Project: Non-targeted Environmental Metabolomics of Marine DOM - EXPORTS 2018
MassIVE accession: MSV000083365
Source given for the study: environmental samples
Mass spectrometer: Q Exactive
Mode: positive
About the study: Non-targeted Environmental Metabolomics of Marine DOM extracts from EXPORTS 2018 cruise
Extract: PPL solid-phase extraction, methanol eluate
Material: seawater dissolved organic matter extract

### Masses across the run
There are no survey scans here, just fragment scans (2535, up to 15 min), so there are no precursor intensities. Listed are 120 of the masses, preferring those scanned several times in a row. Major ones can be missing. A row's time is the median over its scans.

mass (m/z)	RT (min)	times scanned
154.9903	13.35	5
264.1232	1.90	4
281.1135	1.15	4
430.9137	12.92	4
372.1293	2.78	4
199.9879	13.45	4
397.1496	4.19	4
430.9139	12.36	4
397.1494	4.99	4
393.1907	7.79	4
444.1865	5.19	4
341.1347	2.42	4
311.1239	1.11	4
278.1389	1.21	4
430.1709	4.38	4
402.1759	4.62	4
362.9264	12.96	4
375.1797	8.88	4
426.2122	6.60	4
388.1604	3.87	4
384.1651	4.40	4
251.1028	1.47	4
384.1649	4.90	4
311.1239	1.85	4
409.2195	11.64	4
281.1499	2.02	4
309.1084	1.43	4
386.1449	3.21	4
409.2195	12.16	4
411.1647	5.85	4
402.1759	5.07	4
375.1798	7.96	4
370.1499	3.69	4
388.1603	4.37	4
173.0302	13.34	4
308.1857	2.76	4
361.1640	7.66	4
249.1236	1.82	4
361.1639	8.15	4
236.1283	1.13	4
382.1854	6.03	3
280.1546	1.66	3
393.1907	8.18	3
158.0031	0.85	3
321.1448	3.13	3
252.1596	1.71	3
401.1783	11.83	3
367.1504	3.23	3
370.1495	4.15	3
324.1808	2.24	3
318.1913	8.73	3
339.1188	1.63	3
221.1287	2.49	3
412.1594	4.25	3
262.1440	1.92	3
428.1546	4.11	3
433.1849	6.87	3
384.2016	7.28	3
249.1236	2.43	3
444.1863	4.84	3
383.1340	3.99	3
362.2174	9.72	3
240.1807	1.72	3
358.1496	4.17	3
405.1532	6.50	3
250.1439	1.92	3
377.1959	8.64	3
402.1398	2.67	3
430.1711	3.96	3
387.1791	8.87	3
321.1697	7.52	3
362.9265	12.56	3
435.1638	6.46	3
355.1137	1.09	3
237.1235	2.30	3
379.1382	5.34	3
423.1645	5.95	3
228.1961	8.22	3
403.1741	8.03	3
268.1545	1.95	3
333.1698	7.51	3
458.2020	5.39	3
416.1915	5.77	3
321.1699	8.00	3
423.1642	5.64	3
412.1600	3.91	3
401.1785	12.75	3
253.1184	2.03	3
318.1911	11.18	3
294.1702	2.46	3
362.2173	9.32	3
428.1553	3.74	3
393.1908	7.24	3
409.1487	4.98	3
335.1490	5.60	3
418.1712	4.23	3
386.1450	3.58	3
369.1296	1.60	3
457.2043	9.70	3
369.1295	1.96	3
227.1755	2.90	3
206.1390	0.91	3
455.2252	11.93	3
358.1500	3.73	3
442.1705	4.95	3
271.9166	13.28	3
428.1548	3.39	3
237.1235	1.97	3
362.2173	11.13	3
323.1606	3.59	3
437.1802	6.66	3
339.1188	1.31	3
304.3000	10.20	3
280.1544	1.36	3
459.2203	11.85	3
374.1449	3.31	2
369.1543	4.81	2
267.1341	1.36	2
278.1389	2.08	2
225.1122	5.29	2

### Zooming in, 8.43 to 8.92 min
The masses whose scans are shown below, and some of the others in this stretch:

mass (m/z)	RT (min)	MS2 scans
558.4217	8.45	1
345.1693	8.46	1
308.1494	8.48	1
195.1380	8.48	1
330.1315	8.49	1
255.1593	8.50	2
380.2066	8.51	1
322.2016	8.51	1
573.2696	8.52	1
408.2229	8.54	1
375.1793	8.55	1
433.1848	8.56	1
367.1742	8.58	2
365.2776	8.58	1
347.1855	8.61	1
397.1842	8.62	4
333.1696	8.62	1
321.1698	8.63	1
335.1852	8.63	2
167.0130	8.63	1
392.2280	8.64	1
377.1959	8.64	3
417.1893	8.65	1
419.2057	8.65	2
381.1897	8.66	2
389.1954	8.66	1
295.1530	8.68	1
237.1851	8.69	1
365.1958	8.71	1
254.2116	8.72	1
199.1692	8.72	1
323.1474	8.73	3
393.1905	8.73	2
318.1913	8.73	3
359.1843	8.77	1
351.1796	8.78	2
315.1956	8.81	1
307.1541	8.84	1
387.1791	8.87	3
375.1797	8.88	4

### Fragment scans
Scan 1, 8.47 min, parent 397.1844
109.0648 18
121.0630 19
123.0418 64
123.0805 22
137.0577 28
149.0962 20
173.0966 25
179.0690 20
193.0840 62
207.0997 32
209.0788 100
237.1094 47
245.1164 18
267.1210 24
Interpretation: Likely formula C18H30O8 ([M+Na]+, ion C18H30NaO8+). Estimated probability 0.82.
Fragment ions: 267.1210 = C12H20NaO5+; 245.1164 = C15H17O3+; 237.1094 = C11H18NaO4+; 209.0788 = C9H14NaO4+; 207.0997 = C10H16NaO3+; 193.0840 = C9H14NaO3+; 179.0690 = C8H12NaO3+; 173.0966 = C12H13O+; 149.0962 = C10H13O+; 137.0577 = C6H10NaO2+; 123.0805 = C8H11O+; 123.0418 = C5H8NaO2+; 121.0630 = C6H10NaO+; 109.0648 = C7H9O+

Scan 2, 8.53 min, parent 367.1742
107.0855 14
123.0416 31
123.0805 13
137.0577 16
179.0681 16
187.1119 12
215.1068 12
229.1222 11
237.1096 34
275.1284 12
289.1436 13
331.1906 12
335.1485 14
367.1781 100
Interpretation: Mass differences fit CH4O to 335.1485, C6H12O6 to 187.1119. Low-mass fragments fit 123.0805 C8H11O+, 107.0855 C8H11+. Formula: undetermined. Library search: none.

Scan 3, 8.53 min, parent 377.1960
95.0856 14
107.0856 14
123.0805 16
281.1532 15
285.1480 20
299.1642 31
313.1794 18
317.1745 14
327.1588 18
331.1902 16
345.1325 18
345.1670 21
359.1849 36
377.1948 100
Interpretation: Likely formula C21H28O6 ([M+H]+, ion C21H29O6+). Estimated probability 0.83.
Fragment ions: 377.1948 = precursor; 359.1849 = C21H27O5+; 331.1902 = C20H27O4+; 327.1588 = C20H23O4+; 317.1745 = C19H25O4+; 313.1794 = C20H25O3+; 299.1642 = C19H23O3+; 285.1480 = C18H21O3+; 281.1532 = C19H21O2+; 123.0805 = C8H11O+; 107.0856 = C8H11+; 95.0856 = C7H11+

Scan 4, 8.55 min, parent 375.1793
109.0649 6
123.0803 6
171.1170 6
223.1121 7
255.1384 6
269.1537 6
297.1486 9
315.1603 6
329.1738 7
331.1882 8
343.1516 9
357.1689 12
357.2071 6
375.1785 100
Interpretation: The ion is C21H27O6+. A better scan would help confirm this. Estimated probability 0.95.
Fragment ions: 375.1785 = precursor; 357.1689 = C21H25O5+; 329.1738 = C20H25O4+; 315.1603 = C19H23O4+; 297.1486 = C19H21O3+; 269.1537 = C18H21O2+; 255.1384 = C17H19O2+; 223.1121 = C16H15O+; 171.1170 = C13H15+; 123.0803 = C8H11O+; 109.0649 = C7H9O+

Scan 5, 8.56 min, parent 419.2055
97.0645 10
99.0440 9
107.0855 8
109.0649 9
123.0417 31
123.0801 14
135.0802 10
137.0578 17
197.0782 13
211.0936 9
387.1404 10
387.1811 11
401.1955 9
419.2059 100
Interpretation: Best ion formula, uncertain: C23H31O7+. A better scan would help confirm this. Estimated probability 0.66.
Fragment ions: 419.2059 = precursor; 401.1955 = C23H29O6+; 387.1811 = C22H27O6+; 135.0802 = C9H11O+; 123.0801 = C8H11O+; 109.0649 = C7H9O+; 107.0855 = C8H11+; 99.0440 = C5H7O2+; 97.0645 = C6H9O+

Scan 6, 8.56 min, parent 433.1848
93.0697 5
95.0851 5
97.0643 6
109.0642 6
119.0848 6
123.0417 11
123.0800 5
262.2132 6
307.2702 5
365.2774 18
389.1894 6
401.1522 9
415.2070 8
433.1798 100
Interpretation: Low-mass fragments fit 95.0851 C7H11+, 93.0697 C7H9+. Formula: undetermined. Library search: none.

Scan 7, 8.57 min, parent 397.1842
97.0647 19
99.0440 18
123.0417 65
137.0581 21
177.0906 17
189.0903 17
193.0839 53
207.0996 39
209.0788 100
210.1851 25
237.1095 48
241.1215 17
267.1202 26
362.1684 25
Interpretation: Likely formula C18H30O8 ([M+Na]+, ion C18H30NaO8+). Estimated probability 0.83.
Fragment ions: 267.1202 = C12H20NaO5+; 241.1215 = C16H17O2+; 237.1095 = C11H18NaO4+; 209.0788 = C9H14NaO4+; 207.0996 = C10H16NaO3+; 193.0839 = C9H14NaO3+; 189.0903 = C12H13O2+; 177.0906 = C11H13O2+; 137.0581 = C6H10NaO2+; 123.0417 = C5H8NaO2+; 99.0440 = C5H7O2+; 97.0647 = C6H9O+

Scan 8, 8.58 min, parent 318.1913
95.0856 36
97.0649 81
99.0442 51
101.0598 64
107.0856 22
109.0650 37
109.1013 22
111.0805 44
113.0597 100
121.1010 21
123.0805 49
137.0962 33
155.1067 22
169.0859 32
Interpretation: Likely formula C15H24O6 ([M+NH4]+, ion C15H28NO6+). Estimated probability 0.91.
Fragment ions: 169.0859 = C9H13O3+; 155.1067 = C9H15O2+; 137.0962 = C9H13O+; 123.0805 = C8H11O+; 121.1010 = C9H13+; 113.0597 = C6H9O2+; 111.0805 = C7H11O+; 109.1013 = C8H13+; 109.0650 = C7H9O+; 107.0856 = C8H11+; 101.0598 = C5H9O2+; 99.0442 = C5H7O2+; 97.0649 = C6H9O+; 95.0856 = C7H11+

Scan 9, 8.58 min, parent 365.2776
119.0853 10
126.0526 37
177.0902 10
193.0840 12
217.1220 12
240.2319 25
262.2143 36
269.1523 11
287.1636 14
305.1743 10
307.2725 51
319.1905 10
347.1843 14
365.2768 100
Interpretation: [M+Na]+ of C19H38N2O3; a weak lead is Lauramidopropyl betaine, CCCCCCCCCCCC(=O)NCCC[N+](C)(C)CC(=O)[O-] or something close to it. A better scan would help confirm this. Estimated probability 0.58.
Fragment ions: 365.2768 = precursor; 307.2725 = C17H36N2NaO+; 262.2143 = C15H29NNaO+; 240.2319 = C15H30NO+; 193.0840 = C9H14NaO3+; 177.0902 = C11H13O2+; 126.0526 = C4H9NNaO2+; 119.0853 = C9H11+

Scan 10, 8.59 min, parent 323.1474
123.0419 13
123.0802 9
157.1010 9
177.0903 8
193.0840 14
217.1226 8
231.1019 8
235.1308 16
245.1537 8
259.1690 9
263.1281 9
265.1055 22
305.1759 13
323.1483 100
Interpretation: Likely formula C15H24O6 ([M+Na]+, ion C15H24NaO6+). A better scan would help confirm this. Estimated probability 0.76.
Fragment ions: 323.1483 = precursor; 265.1055 = C12H18NaO5+; 263.1281 = C15H19O4+; 235.1308 = C12H20NaO3+; 231.1019 = C14H15O3+; 217.1226 = C14H17O2+; 193.0840 = C9H14NaO3+; 177.0903 = C11H13O2+; 157.1010 = C12H13+; 123.0802 = C8H11O+; 123.0419 = C5H8NaO2+

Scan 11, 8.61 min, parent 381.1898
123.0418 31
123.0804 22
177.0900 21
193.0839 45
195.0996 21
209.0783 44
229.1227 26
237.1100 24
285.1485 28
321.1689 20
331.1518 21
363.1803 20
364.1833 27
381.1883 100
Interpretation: Likely formula C18H30O7 ([M+Na]+, ion C18H30NaO7+). A better scan would help confirm this. Estimated probability 0.85.
Fragment ions: 381.1883 = precursor; 321.1689 = C18H25O5+; 285.1485 = C18H21O3+; 237.1100 = C11H18NaO4+; 229.1227 = C15H17O2+; 209.0783 = C9H14NaO4+; 195.0996 = C9H16NaO3+; 193.0839 = C9H14NaO3+; 123.0804 = C8H11O+; 123.0418 = C5H8NaO2+

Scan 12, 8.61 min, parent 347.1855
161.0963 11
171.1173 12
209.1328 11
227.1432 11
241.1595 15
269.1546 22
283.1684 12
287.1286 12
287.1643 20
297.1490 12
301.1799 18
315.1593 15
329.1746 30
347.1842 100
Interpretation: The ion is C20H27O5+. Estimated probability 1.00.
Fragment ions: 347.1842 = precursor; 329.1746 = C20H25O4+; 315.1593 = C19H23O4+; 301.1799 = C19H25O3+; 297.1490 = C19H21O3+; 287.1643 = C18H23O3+; 287.1286 = C17H19O4+; 283.1684 = C19H23O2+; 269.1546 = C18H21O2+; 241.1595 = C17H21O+; 227.1432 = C16H19O+; 209.1328 = C16H17+; 171.1173 = C13H15+; 161.0963 = C11H13O+

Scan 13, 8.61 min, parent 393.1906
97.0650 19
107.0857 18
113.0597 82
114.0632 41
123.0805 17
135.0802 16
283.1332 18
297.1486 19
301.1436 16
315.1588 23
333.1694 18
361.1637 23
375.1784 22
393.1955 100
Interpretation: Mass differences fit CH4O to 361.1637, C2H4O2 to 333.1694. Low-mass fragments fit 135.0802 C9H11O+, 123.0805 C8H11O+, 113.0597 C6H9O2+, 107.0857 C8H11+, 97.0650 C6H9O+. Formula: undetermined. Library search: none.

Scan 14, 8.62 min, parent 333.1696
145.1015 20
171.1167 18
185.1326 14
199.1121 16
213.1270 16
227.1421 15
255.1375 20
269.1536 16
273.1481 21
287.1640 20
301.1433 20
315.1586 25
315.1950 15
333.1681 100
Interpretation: The ion is C19H25O5+. A better scan would help confirm this. Estimated probability 0.98.
Fragment ions: 333.1681 = precursor; 315.1586 = C19H23O4+; 301.1433 = C18H21O4+; 287.1640 = C18H23O3+; 273.1481 = C17H21O3+; 269.1536 = C18H21O2+; 255.1375 = C17H19O2+; 213.1270 = C15H17O+; 199.1121 = C14H15O+; 185.1326 = C14H17+; 171.1167 = C13H15+; 145.1015 = C11H13+

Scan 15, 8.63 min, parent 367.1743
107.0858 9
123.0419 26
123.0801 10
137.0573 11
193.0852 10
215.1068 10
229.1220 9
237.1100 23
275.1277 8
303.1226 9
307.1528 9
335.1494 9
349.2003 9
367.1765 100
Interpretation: Mass differences fit C2H4O2 to 307.1528. Low-mass fragments fit 123.0801 C8H11O+, 107.0858 C8H11+. Formula: undetermined. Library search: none.

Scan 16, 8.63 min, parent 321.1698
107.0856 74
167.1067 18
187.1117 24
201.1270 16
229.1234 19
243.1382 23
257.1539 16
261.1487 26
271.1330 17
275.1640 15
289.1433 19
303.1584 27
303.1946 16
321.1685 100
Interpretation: The ion is C18H25O5+. Estimated probability 1.00.
Fragment ions: 321.1685 = precursor; 303.1584 = C18H23O4+; 289.1433 = C17H21O4+; 275.1640 = C17H23O3+; 271.1330 = C17H19O3+; 261.1487 = C16H21O3+; 257.1539 = C17H21O2+; 243.1382 = C16H19O2+; 229.1234 = C15H17O2+; 201.1270 = C14H17O+; 187.1117 = C13H15O+; 167.1067 = C10H15O2+; 107.0856 = C8H11+

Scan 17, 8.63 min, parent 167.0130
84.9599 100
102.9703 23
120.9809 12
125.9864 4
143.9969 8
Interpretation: Likely inorganic or metal-containing ion. Estimated probability 0.80.

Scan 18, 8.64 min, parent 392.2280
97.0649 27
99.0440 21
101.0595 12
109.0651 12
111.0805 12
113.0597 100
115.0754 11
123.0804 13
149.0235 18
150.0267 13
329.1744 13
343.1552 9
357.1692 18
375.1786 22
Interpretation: Best ion formula, uncertain: C18H34NO8+. Estimated probability 0.81.
Fragment ions: 149.0235 = C8H5O3+; 123.0804 = C8H11O+; 115.0754 = C6H11O2+; 113.0597 = C6H9O2+; 111.0805 = C7H11O+; 109.0651 = C7H9O+; 101.0595 = C5H9O2+; 99.0440 = C5H7O2+; 97.0649 = C6H9O+

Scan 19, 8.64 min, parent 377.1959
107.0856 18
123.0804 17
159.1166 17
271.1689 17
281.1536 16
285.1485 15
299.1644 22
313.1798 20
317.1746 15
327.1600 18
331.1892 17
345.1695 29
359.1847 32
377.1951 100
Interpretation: Likely formula C21H28O6 ([M+H]+, ion C21H29O6+). Estimated probability 0.83.
Fragment ions: 377.1951 = precursor; 359.1847 = C21H27O5+; 345.1695 = C20H25O5+; 327.1600 = C20H23O4+; 317.1746 = C19H25O4+; 313.1798 = C20H25O3+; 299.1644 = C19H23O3+; 285.1485 = C18H21O3+; 281.1536 = C19H21O2+; 271.1689 = C18H23O2+; 159.1166 = C12H15+; 123.0804 = C8H11O+; 107.0856 = C8H11+

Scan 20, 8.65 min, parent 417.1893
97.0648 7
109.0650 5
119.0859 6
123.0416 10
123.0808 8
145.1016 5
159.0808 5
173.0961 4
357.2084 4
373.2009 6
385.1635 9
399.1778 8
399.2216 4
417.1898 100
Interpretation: Best ion formula, uncertain: C21H30NaO7+. This ion alone may not settle the call. Estimated probability 0.76.
Fragment ions: 417.1898 = precursor; 399.1778 = C21H28NaO6+; 385.1635 = C20H26NaO6+; 173.0961 = C12H13O+; 159.0808 = C11H11O+; 145.1016 = C11H13+; 123.0808 = C8H11O+; 123.0416 = C5H8NaO2+; 119.0859 = C9H11+; 109.0650 = C7H9O+; 97.0648 = C6H9O+

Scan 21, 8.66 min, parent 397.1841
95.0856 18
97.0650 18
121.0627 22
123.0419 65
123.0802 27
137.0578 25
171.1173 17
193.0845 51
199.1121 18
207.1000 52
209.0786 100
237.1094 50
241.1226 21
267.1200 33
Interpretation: Likely formula C18H30O8 ([M+Na]+, ion C18H30NaO8+). Estimated probability 0.84.
Fragment ions: 267.1200 = C12H20NaO5+; 241.1226 = C16H17O2+; 237.1094 = C11H18NaO4+; 209.0786 = C9H14NaO4+; 207.1000 = C10H16NaO3+; 199.1121 = C14H15O+; 193.0845 = C9H14NaO3+; 171.1173 = C13H15+; 137.0578 = C6H10NaO2+; 123.0802 = C8H11O+; 123.0419 = C5H8NaO2+; 121.0627 = C6H10NaO+; 97.0650 = C6H9O+; 95.0856 = C7H11+

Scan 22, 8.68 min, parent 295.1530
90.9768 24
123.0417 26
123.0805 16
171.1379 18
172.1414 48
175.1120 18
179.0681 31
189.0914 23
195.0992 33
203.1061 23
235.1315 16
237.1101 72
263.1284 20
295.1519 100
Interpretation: Mass differences fit C2H4O2 to 235.1315. Low-mass fragments fit 171.1379 C10H19O2+, 123.0805 C8H11O+. Formula: undetermined. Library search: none.

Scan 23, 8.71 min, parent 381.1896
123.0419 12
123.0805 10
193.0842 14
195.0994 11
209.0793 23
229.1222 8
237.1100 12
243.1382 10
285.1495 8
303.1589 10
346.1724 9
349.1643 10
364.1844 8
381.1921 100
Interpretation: Mass differences fit CH4O to 349.1643. Low-mass fragments fit 123.0805 C8H11O+. Formula: undetermined. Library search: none.

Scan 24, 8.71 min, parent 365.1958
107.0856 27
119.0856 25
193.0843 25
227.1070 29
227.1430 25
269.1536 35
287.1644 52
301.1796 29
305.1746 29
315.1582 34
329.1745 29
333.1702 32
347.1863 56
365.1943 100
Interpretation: Likely formula C20H28O6 ([M+H]+, ion C20H29O6+). Estimated probability 0.84.
Fragment ions: 365.1943 = precursor; 347.1863 = C20H27O5+; 333.1702 = C19H25O5+; 329.1745 = C20H25O4+; 315.1582 = C19H23O4+; 305.1746 = C18H25O4+; 301.1796 = C19H25O3+; 287.1644 = C18H23O3+; 269.1536 = C18H21O2+; 227.1430 = C16H19O+; 119.0856 = C9H11+; 107.0856 = C8H11+

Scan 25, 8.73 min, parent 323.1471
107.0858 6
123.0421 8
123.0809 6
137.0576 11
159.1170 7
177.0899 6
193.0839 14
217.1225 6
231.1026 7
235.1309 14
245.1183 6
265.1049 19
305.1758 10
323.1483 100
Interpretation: Likely formula C15H24O6 ([M+Na]+, ion C15H24NaO6+). A better scan would help confirm this. Estimated probability 0.84.
Fragment ions: 323.1483 = precursor; 265.1049 = C12H18NaO5+; 245.1183 = C15H17O3+; 235.1309 = C12H20NaO3+; 231.1026 = C14H15O3+; 217.1225 = C14H17O2+; 193.0839 = C9H14NaO3+; 159.1170 = C12H15+; 137.0576 = C6H10NaO2+; 123.0809 = C8H11O+; 123.0421 = C5H8NaO2+; 107.0858 = C8H11+

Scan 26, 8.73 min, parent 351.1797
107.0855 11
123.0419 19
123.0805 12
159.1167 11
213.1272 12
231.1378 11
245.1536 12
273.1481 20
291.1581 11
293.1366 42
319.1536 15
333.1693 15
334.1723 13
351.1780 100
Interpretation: Mass differences fit H2O to 333.1693, CH4O to 319.1536, C2H4O2 to 291.1581. Low-mass fragments fit 159.1167 C12H15+, 123.0805 C8H11O+, 107.0855 C8H11+. Formula: undetermined. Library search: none.

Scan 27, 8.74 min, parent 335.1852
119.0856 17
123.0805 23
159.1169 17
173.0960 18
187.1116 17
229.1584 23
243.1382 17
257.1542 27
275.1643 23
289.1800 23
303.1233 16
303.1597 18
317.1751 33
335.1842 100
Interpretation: The ion is C19H27O5+. Estimated probability 1.00.
Fragment ions: 335.1842 = precursor; 317.1751 = C19H25O4+; 303.1597 = C18H23O4+; 289.1800 = C18H25O3+; 275.1643 = C17H23O3+; 257.1542 = C17H21O2+; 243.1382 = C16H19O2+; 229.1584 = C16H21O+; 187.1116 = C13H15O+; 173.0960 = C12H13O+; 159.1169 = C12H15+; 123.0805 = C8H11O+; 119.0856 = C9H11+

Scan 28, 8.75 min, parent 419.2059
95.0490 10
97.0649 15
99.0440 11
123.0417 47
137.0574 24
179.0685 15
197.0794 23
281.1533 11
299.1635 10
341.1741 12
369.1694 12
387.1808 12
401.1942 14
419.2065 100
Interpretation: Mass differences fit CH4O to 387.1808. Low-mass fragments fit 99.0440 C5H7O2+, 97.0649 C6H9O+, 95.0490 C6H7O+. Formula: undetermined. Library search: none.

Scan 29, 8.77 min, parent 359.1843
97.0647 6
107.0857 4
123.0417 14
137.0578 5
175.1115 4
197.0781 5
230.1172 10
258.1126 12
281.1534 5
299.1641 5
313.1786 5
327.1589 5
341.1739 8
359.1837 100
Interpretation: Best ion formula, uncertain: C21H27O5+. A better scan would help confirm this. Estimated probability 0.90.
Fragment ions: 359.1837 = precursor; 341.1739 = C21H25O4+; 327.1589 = C20H23O4+; 299.1641 = C19H23O3+; 281.1534 = C19H21O2+; 175.1115 = C12H15O+; 107.0857 = C8H11+; 97.0647 = C6H9O+
Ranked candidates: 0.12 COC(=O)C1=CCCC2C1(C)CCC(C)C21CC(c2ccoc2)OC1=O as [M+H]+; 0.04 COC1C(O)(C(C)C)CC2OC23C2(C)CCC4=C(COC4=O)C2CC2OC213 as [M+H-H2O]+; 0.04 picrasin B, COC1=C(C)C2CC(=O)OC3CC4C(C)CC(O)C(=O)C4(C)C(C1=O)C32C as [M+H-H2O]+; 0.03 COC1C23OC2CC2C4=C(CCC2(C)C3=CC2OC21C(C)C)C(=O)OC4 as [M+H]+; 0.77 something else

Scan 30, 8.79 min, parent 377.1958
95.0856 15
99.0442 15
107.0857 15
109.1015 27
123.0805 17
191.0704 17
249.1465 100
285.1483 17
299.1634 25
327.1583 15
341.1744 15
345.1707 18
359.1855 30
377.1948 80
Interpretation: Likely formula C21H28O6 ([M+H]+, ion C21H29O6+). Estimated probability 0.77.
Fragment ions: 377.1948 = precursor; 359.1855 = C21H27O5+; 345.1707 = C20H25O5+; 341.1744 = C21H25O4+; 327.1583 = C20H23O4+; 299.1634 = C19H23O3+; 285.1483 = C18H21O3+; 191.0704 = C11H11O3+; 123.0805 = C8H11O+; 109.1015 = C8H13+; 107.0857 = C8H11+; 99.0442 = C5H7O2+; 95.0856 = C7H11+

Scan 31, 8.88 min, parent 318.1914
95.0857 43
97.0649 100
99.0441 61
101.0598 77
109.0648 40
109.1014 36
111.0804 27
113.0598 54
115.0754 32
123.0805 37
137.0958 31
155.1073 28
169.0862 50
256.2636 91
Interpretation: The ion is C15H28NO6+. Estimated probability 0.94.
Fragment ions: 169.0862 = C9H13O3+; 155.1073 = C9H15O2+; 137.0958 = C9H13O+; 123.0805 = C8H11O+; 115.0754 = C6H11O2+; 113.0598 = C6H9O2+; 111.0804 = C7H11O+; 109.1014 = C8H13+; 109.0648 = C7H9O+; 101.0598 = C5H9O2+; 99.0441 = C5H7O2+; 97.0649 = C6H9O+; 95.0857 = C7H11+

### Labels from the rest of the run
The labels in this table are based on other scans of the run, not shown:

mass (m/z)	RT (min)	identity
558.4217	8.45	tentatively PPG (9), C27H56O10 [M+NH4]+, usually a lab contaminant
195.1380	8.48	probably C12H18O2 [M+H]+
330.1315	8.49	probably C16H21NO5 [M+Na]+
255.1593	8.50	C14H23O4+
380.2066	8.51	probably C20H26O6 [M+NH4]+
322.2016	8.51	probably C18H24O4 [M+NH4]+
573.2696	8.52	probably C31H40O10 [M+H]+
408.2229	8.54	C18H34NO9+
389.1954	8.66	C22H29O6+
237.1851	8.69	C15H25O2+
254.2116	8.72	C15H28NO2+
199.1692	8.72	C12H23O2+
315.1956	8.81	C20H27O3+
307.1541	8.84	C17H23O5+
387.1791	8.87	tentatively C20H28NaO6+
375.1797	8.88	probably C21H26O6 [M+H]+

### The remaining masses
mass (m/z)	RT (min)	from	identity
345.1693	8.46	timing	probably [M+H-H2O]+ of the molecule that gives 380.2066 (C20H26O6)
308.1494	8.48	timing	probably [M+H]+ of the molecule that gives 330.1315 (C16H21NO5)
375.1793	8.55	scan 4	probably C21H27O6+
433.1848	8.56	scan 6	unassigned
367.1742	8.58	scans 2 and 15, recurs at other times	unassigned (perhaps background, or a peak's tail)
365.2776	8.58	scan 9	tentatively Lauramidopropyl betaine or an isomer, C19H38N2O3 [M+Na]+, usually a lab contaminant
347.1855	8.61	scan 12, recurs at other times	C20H27O5+ (perhaps background, or a peak's tail)
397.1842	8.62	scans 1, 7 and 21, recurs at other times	probably C18H30O8 [M+Na]+ (perhaps background, or a peak's tail)
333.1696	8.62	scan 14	probably C19H25O5+
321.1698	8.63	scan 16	C18H25O5+
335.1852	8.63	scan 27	C19H27O5+
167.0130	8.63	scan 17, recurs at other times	probably an inorganic or metal-containing ion (perhaps background, or a peak's tail)
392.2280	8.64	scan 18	tentatively C18H34NO8+
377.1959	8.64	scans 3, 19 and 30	probably C21H28O6 [M+H]+
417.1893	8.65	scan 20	tentatively C21H30NaO7+
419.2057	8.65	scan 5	tentatively C23H31O7+
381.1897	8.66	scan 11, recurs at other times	probably C18H30O7 [M+Na]+ (perhaps background, or a peak's tail)
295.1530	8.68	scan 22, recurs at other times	unassigned (perhaps background, or a peak's tail)
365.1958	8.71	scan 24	probably C20H28O6 [M+H]+
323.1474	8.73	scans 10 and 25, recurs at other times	probably C15H24O6 [M+Na]+ (perhaps background, or a peak's tail)
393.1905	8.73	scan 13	unassigned
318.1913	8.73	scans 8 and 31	probably C15H24O6 [M+NH4]+
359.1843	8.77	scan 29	tentatively C21H27O5+
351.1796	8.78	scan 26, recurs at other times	unassigned (perhaps background, or a peak's tail)

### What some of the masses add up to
- At 8.49 min, 2 masses probably come from one molecule, C16H21NO5: 330.1315 [M+Na]+ and 308.1494 [M+H]+.
- At 8.51 min, 2 masses probably come from one molecule, C20H26O6: 380.2066 [M+NH4]+ and 345.1693 [M+H-H2O]+.